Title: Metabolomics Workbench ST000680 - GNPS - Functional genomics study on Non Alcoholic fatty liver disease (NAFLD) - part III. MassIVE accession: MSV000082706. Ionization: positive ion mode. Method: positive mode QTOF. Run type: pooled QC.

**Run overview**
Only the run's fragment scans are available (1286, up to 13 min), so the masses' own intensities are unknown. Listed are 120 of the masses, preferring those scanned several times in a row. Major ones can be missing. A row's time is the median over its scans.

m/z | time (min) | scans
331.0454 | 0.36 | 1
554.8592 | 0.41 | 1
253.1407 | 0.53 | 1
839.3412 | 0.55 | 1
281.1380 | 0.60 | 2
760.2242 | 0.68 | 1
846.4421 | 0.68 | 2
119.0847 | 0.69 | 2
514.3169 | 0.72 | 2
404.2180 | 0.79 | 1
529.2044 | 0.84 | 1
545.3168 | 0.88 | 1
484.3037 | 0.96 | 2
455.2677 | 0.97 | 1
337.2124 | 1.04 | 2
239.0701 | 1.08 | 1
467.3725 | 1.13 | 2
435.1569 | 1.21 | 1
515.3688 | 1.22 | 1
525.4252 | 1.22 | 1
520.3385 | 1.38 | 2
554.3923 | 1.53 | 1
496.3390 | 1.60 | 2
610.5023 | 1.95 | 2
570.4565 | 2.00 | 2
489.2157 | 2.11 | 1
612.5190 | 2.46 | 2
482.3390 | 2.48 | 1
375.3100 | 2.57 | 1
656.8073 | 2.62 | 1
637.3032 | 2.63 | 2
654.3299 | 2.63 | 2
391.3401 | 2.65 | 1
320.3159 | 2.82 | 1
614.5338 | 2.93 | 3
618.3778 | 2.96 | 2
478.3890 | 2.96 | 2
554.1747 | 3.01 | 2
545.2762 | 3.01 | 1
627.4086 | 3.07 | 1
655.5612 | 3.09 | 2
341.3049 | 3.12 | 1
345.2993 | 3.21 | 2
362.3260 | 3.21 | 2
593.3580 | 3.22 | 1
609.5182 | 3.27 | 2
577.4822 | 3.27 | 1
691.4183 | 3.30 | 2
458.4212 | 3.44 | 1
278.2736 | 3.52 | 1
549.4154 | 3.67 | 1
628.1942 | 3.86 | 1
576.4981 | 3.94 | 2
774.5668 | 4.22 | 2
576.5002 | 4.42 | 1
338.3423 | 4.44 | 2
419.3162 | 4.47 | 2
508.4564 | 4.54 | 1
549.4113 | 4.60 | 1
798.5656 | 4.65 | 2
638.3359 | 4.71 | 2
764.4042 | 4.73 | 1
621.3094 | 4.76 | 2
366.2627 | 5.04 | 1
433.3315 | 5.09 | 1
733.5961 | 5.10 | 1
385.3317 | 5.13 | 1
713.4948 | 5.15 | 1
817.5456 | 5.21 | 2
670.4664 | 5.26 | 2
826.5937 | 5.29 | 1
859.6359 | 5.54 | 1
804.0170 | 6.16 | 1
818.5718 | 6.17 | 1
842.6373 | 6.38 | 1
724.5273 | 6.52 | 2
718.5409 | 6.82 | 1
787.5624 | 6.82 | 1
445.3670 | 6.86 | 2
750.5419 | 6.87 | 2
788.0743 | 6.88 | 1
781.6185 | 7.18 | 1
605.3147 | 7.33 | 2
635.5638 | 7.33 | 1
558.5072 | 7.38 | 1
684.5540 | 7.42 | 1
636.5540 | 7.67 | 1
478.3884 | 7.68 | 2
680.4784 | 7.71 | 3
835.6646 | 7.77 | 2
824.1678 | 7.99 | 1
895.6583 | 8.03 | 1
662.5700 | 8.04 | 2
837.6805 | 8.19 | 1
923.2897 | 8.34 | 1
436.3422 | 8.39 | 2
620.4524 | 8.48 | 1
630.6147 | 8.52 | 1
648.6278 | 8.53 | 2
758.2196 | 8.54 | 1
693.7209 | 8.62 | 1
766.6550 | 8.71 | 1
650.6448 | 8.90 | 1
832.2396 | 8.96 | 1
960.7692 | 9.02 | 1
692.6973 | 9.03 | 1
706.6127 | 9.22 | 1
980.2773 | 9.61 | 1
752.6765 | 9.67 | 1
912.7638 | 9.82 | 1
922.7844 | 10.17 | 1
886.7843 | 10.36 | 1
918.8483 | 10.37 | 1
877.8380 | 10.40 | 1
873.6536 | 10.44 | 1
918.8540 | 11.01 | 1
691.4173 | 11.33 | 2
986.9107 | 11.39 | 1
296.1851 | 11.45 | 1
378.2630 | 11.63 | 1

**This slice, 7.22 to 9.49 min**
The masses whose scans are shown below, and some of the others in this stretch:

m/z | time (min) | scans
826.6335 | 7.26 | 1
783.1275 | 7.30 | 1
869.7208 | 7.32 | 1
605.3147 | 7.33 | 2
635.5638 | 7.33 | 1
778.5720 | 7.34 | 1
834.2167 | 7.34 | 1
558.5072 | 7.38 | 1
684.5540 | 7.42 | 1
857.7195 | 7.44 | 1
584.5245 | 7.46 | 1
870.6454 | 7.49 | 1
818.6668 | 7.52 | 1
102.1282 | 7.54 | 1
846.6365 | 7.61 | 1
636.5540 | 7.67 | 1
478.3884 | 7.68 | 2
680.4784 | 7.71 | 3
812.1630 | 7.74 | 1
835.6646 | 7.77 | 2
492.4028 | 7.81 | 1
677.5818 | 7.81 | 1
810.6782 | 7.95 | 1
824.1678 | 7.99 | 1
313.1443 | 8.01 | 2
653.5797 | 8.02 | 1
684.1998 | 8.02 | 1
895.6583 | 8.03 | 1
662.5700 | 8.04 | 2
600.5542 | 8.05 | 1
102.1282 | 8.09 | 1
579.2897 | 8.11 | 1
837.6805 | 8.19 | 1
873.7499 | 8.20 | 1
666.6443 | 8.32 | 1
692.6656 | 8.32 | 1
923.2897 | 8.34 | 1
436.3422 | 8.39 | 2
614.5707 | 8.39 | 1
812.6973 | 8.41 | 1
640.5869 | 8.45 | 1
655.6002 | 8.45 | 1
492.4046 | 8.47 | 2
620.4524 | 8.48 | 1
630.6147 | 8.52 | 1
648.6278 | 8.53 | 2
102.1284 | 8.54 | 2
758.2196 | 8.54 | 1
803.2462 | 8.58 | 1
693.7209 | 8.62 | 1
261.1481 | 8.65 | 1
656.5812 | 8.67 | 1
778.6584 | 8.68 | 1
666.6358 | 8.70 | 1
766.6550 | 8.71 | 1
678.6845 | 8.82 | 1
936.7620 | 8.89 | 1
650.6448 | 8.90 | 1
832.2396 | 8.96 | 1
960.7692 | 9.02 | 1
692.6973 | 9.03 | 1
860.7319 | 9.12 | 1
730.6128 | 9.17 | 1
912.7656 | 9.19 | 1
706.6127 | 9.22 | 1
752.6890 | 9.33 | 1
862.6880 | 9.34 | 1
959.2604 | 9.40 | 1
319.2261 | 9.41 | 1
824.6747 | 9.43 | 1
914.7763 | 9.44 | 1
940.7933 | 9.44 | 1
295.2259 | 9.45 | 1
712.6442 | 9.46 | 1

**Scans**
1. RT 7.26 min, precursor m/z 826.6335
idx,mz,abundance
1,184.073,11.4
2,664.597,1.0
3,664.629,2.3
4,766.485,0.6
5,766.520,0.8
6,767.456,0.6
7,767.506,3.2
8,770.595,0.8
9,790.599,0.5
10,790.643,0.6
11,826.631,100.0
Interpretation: Tentative composition C47H89NO8P+. Confidence 0.89. Likely class: Glycerophospholipids.

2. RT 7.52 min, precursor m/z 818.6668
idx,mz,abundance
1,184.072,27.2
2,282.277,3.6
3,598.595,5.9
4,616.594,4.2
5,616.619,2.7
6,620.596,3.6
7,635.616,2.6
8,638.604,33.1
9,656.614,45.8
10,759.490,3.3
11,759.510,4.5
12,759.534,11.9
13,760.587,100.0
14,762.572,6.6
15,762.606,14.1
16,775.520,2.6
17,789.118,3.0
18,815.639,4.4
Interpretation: Neutral losses: C4H8 to 762.606, C6H10O5 to 656.614, C6H12O6 to 638.604. No confident formula. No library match.

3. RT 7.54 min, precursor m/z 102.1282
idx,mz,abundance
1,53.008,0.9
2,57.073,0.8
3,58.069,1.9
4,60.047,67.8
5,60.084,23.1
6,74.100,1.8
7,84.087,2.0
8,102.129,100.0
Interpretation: Tentative composition C6H16N+.

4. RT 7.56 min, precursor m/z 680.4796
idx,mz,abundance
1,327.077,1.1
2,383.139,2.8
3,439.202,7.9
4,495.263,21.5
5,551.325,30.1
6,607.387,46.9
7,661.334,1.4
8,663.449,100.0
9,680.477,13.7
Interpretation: Tentative composition C42H67NO4P+. This ion alone may not settle the call.

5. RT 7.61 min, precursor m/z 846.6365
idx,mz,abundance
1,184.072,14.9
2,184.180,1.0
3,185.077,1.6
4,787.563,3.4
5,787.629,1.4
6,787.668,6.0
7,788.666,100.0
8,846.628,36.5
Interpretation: Tentative composition C48H90NNaO7P+. This ion alone may not settle the call. Much of the strong signal is not assigned to this ion.

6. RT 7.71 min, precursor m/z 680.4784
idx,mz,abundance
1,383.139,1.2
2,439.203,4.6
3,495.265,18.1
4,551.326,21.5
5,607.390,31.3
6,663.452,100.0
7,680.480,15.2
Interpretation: Neutral losses: NH3 to 663.452. Likely Tris(2,4-di-tert-butylphenyl)phosphate, CC(C)(C)c1ccc(OP(=O)(Oc2ccc(C(C)(C)C)cc2C(C)(C)C)Oc2ccc(C(C)(C)C)cc2C(C)(C)C)c(C(C)(C)C)c1 (C42H63O4P, [M+NH4]+). Confidence 0.73.
Structure candidates for C42H63O4P [M+NH4]+, most likely first:
  Tris(2,4-di-tert-butylphenyl)phosphate, CC(C)(C)c1ccc(OP(=O)(Oc2ccc(C(C)(C)C)cc2C(C)(C)C)Oc2ccc(C(C)(C)C)cc2C(C)(C)C)c(C(C)(C)C)c1 (0.73)
  tris(3,5-ditert-butylphenyl) phosphate, CC(C)(C)c1cc(OP(=O)(Oc2cc(C(C)(C)C)cc(C(C)(C)C)c2)Oc2cc(C(C)(C)C)cc(C(C)(C)C)c2)cc(C(C)(C)C)c1 (0.04)
  none of these (0.23)

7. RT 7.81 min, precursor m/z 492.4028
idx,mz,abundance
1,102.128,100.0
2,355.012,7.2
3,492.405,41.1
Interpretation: Tentative composition C30H54NO4+. A better scan would help confirm this. Confidence 0.78.

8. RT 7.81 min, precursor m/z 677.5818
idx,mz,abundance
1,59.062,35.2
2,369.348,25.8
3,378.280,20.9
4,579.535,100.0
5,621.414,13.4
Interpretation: Tentative composition C41H77N2O5+. This ion alone may not settle the call. Confidence 0.68.

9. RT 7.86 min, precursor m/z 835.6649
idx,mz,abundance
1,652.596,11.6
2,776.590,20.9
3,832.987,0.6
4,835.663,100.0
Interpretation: Neutral losses: C3H9N to 776.590. Likely the lipid SM 42:2;O2 (C47H93N2O6P, [M+Na]+). Confidence 0.82.

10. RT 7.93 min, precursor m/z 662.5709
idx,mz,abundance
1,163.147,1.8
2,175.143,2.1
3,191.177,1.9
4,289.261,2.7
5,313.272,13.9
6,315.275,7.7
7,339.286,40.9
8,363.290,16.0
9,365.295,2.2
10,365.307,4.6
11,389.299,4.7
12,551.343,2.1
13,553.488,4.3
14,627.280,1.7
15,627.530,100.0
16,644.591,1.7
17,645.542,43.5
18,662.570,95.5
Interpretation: Composition C41H76NO5+; not identified further. A better scan would help confirm this.

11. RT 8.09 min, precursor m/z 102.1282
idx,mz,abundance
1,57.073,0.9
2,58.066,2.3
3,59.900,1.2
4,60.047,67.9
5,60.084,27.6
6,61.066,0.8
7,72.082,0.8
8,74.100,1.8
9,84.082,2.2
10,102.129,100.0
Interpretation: Tentative composition C6H16N+.

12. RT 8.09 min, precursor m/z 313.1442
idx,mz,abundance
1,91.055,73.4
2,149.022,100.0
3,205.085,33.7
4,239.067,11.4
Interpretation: Peaks explained: 205.085 C12H13O3+, 91.055 C7H7+. Composition C19H21O4+; not identified further.

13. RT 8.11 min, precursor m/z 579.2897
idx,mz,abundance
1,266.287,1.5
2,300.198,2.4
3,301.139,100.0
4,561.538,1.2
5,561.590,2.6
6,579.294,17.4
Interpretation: Tentative composition C32H44NaO8+. Confidence 0.76.

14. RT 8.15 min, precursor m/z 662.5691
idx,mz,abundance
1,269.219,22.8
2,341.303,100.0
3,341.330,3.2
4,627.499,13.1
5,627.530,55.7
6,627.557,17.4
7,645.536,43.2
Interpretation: Tentative composition C41H76NO5+. A better scan would help confirm this.

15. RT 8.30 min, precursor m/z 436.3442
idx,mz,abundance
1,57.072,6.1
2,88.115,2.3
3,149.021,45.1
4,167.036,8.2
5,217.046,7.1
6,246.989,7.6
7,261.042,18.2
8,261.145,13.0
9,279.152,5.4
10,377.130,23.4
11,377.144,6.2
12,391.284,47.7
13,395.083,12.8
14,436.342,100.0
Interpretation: Tentative composition C26H46NO4+. A better scan would help confirm this.

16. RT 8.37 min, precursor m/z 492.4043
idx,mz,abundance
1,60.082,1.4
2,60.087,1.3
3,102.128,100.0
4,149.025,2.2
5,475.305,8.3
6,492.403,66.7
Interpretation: Tentative composition C30H54NO4+. Confidence 0.81.

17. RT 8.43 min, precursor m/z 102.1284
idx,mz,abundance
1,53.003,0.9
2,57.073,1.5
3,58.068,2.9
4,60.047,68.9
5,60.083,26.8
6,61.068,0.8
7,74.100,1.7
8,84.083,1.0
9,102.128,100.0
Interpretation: Tentative composition C6H16N+.

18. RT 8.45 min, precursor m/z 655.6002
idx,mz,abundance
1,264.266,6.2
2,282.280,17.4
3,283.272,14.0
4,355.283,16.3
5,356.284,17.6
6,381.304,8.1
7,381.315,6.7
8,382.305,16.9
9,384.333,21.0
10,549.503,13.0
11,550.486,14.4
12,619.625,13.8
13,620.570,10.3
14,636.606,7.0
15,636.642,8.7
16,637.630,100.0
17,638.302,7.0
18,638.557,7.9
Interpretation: Tentative composition C39H79N2O5+. This ion alone may not settle the call.

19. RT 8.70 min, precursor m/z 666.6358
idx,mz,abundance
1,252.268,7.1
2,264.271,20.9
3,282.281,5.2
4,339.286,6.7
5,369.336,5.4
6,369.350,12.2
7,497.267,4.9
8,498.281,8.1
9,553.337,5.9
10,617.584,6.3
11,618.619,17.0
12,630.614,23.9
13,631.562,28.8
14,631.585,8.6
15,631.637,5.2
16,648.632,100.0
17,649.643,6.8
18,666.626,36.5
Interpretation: Neutral losses: 2 H2O to 630.614. Formula candidates: C42H84NO4+, score 0.18. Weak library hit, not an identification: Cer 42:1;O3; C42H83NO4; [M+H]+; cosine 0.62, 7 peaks.

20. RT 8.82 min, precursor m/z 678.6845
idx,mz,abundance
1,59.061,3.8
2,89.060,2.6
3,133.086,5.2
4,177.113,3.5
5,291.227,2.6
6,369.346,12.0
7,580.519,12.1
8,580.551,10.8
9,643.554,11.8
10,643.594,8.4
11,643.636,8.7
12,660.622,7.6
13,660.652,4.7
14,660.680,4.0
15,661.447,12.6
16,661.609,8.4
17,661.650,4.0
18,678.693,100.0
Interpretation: By mass alone: 133.086 C6H13O3+, 89.060 C4H9O2+. Often a marker: 133.086 (polyethylene glycol unit), 89.060 (polyethylene glycol unit); isomers are possible. No confident formula. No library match.

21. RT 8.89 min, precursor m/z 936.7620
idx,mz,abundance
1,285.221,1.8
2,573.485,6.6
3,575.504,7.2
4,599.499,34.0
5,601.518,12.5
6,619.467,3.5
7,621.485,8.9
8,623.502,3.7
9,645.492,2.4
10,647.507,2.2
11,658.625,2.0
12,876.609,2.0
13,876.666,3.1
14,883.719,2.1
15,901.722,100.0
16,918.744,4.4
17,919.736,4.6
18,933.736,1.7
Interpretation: Neutral losses: H2O + NH3 to 901.722. Tentative composition C59H102NO7+. A better scan would help confirm this.

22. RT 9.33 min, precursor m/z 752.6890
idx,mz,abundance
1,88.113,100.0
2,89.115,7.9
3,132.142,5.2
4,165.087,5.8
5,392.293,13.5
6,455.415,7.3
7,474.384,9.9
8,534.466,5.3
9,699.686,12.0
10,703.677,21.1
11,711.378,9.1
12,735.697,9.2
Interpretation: Likely the lipid Cer 48:3;O2 (C48H91NO3, [M+Na]+). This ion alone may not settle the call. Confidence 0.85.

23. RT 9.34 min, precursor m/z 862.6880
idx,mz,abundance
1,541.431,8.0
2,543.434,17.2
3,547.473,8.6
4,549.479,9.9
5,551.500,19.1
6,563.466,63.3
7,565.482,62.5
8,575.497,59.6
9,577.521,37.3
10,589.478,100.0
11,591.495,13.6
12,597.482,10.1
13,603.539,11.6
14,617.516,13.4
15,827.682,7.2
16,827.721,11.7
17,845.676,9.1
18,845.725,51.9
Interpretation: Composition C55H92NO6+; not identified further.

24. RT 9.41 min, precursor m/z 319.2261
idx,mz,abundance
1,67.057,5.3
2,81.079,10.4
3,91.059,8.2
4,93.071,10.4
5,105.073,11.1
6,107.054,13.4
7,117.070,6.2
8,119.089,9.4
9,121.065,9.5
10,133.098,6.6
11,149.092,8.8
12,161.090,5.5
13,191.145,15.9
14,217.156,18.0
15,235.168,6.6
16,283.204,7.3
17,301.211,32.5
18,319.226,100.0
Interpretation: Assigned product ions: 235.168 C15H23O2+, 121.065 C8H9O+, 117.070 C9H9+. Composition C20H31O3+; not identified further.

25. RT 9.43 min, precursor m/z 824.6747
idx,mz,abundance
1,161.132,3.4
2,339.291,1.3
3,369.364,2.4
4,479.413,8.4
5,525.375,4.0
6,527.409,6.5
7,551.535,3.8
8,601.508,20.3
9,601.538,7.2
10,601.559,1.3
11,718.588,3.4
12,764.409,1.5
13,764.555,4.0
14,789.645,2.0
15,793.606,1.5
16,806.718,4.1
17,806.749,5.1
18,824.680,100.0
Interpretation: Tentative composition C52H90NO6+. Confidence 0.76. Likely class: Glycerolipids.

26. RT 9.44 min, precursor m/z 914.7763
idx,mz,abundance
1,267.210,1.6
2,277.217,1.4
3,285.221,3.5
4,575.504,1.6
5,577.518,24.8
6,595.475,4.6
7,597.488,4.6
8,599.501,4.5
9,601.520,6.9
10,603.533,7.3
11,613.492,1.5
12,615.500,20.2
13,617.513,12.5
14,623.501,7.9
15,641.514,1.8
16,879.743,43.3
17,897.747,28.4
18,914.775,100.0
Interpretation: Neutral losses: NH3 to 897.747, H2O + NH3 to 879.743. Fragments: 879.743 C57H99O6+, 577.518 C37H69O4+. Tentative composition C57H104NO7+.

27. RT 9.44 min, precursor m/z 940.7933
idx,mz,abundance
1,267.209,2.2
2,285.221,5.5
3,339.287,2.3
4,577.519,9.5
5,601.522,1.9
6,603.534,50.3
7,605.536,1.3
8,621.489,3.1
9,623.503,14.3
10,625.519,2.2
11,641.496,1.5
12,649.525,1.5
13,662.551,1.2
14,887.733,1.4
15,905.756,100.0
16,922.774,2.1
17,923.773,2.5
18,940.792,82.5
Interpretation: Neutral losses: H2O + NH3 to 905.756. Fragments: 905.756 C59H101O6+, 623.503 C41H67O4+, 603.534 C39H71O4+, 577.519 C37H69O4+. Tentative composition C59H106NO7+.

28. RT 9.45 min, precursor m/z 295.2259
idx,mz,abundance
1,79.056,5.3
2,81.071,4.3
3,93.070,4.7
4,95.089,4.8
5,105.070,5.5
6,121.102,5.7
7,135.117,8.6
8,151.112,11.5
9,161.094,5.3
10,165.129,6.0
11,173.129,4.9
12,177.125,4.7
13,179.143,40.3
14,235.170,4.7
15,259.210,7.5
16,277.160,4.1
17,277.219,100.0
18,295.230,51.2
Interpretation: By mass alone: 135.117 C10H15+, 105.070 C8H9+. No confident formula. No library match.

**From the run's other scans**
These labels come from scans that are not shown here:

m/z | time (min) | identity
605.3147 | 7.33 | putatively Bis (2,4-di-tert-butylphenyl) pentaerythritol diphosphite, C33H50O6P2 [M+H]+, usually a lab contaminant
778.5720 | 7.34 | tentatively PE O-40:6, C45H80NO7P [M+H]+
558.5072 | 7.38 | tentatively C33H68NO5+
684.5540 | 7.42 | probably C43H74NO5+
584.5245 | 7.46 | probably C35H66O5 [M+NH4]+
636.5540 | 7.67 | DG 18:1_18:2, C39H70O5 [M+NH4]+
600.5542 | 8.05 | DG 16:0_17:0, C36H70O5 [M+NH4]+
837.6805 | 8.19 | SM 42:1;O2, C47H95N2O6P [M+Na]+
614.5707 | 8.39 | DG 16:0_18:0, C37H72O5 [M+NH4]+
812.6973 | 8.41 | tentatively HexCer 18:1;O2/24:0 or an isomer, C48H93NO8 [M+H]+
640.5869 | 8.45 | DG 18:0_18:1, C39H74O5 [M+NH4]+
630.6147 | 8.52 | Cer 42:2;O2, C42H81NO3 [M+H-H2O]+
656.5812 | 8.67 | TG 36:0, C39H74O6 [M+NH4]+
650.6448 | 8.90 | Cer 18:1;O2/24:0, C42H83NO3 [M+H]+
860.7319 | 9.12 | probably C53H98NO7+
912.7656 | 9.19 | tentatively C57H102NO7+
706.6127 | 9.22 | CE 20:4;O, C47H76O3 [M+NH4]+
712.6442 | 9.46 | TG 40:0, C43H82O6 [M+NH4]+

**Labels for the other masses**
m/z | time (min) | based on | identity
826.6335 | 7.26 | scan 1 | tentatively C47H89NO8P+
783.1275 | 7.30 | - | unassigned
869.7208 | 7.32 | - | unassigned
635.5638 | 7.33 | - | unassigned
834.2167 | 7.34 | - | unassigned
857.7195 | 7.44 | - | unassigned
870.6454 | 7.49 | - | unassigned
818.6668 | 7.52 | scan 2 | unassigned
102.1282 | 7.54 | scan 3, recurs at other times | tentatively C6H16N+ (perhaps background, or a peak's tail)
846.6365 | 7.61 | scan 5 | tentatively C48H90NNaO7P+ (the spectrum may be mixed)
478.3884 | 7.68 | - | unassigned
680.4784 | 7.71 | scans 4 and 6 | likely Tris(2,4-di-tert-butylphenyl)phosphate, C42H63O4P [M+NH4]+, usually a lab contaminant
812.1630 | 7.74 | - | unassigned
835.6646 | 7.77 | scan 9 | likely SM 42:2;O2, C47H93N2O6P [M+Na]+
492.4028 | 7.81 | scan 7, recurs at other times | tentatively C30H54NO4+ (perhaps background, or a peak's tail)
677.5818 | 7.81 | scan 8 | tentatively C41H77N2O5+
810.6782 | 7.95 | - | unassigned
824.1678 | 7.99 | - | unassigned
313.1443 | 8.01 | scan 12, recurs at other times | probably C19H21O4+ (perhaps background, or a peak's tail)
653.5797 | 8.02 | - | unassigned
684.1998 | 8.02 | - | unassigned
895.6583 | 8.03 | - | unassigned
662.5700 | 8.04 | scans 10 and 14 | probably C41H76NO5+
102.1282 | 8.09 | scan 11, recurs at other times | tentatively C6H16N+ (perhaps background, or a peak's tail)
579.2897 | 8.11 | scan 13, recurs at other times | tentatively C32H44NaO8+ (perhaps background, or a peak's tail)
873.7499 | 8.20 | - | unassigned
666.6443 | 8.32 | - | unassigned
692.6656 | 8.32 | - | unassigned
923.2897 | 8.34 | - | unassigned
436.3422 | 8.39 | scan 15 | tentatively C26H46NO4+
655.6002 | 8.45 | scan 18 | tentatively C39H79N2O5+
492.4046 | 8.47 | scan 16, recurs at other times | tentatively C30H54NO4+ (perhaps background, or a peak's tail)
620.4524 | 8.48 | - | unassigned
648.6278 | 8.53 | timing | probably [M+H]+ of the molecule that gives 630.6147 (Cer 42:2;O2)
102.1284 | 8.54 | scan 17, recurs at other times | tentatively C6H16N+ (perhaps background, or a peak's tail)
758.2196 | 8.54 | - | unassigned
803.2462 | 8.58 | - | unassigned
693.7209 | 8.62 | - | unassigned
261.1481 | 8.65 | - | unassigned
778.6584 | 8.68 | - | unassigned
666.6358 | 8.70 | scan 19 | unassigned
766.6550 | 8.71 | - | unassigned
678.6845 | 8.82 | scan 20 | unassigned
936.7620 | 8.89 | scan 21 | tentatively C59H102NO7+
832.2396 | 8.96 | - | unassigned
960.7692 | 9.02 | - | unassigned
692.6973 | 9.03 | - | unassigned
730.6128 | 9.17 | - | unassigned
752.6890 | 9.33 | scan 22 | likely Cer 48:3;O2, C48H91NO3 [M+Na]+
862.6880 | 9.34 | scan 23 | probably C55H92NO6+
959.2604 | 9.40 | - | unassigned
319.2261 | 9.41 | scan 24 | probably C20H31O3+
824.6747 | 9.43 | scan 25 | tentatively C52H90NO6+
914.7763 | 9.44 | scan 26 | tentatively C57H104NO7+
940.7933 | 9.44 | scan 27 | tentatively C59H106NO7+
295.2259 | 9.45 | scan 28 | unassigned

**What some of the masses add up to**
- At 8.52 min, 2 masses probably come from one molecule, Cer 42:2;O2 (C42H81NO3): 630.6147 [M+H-H2O]+ and 648.6278 [M+H]+.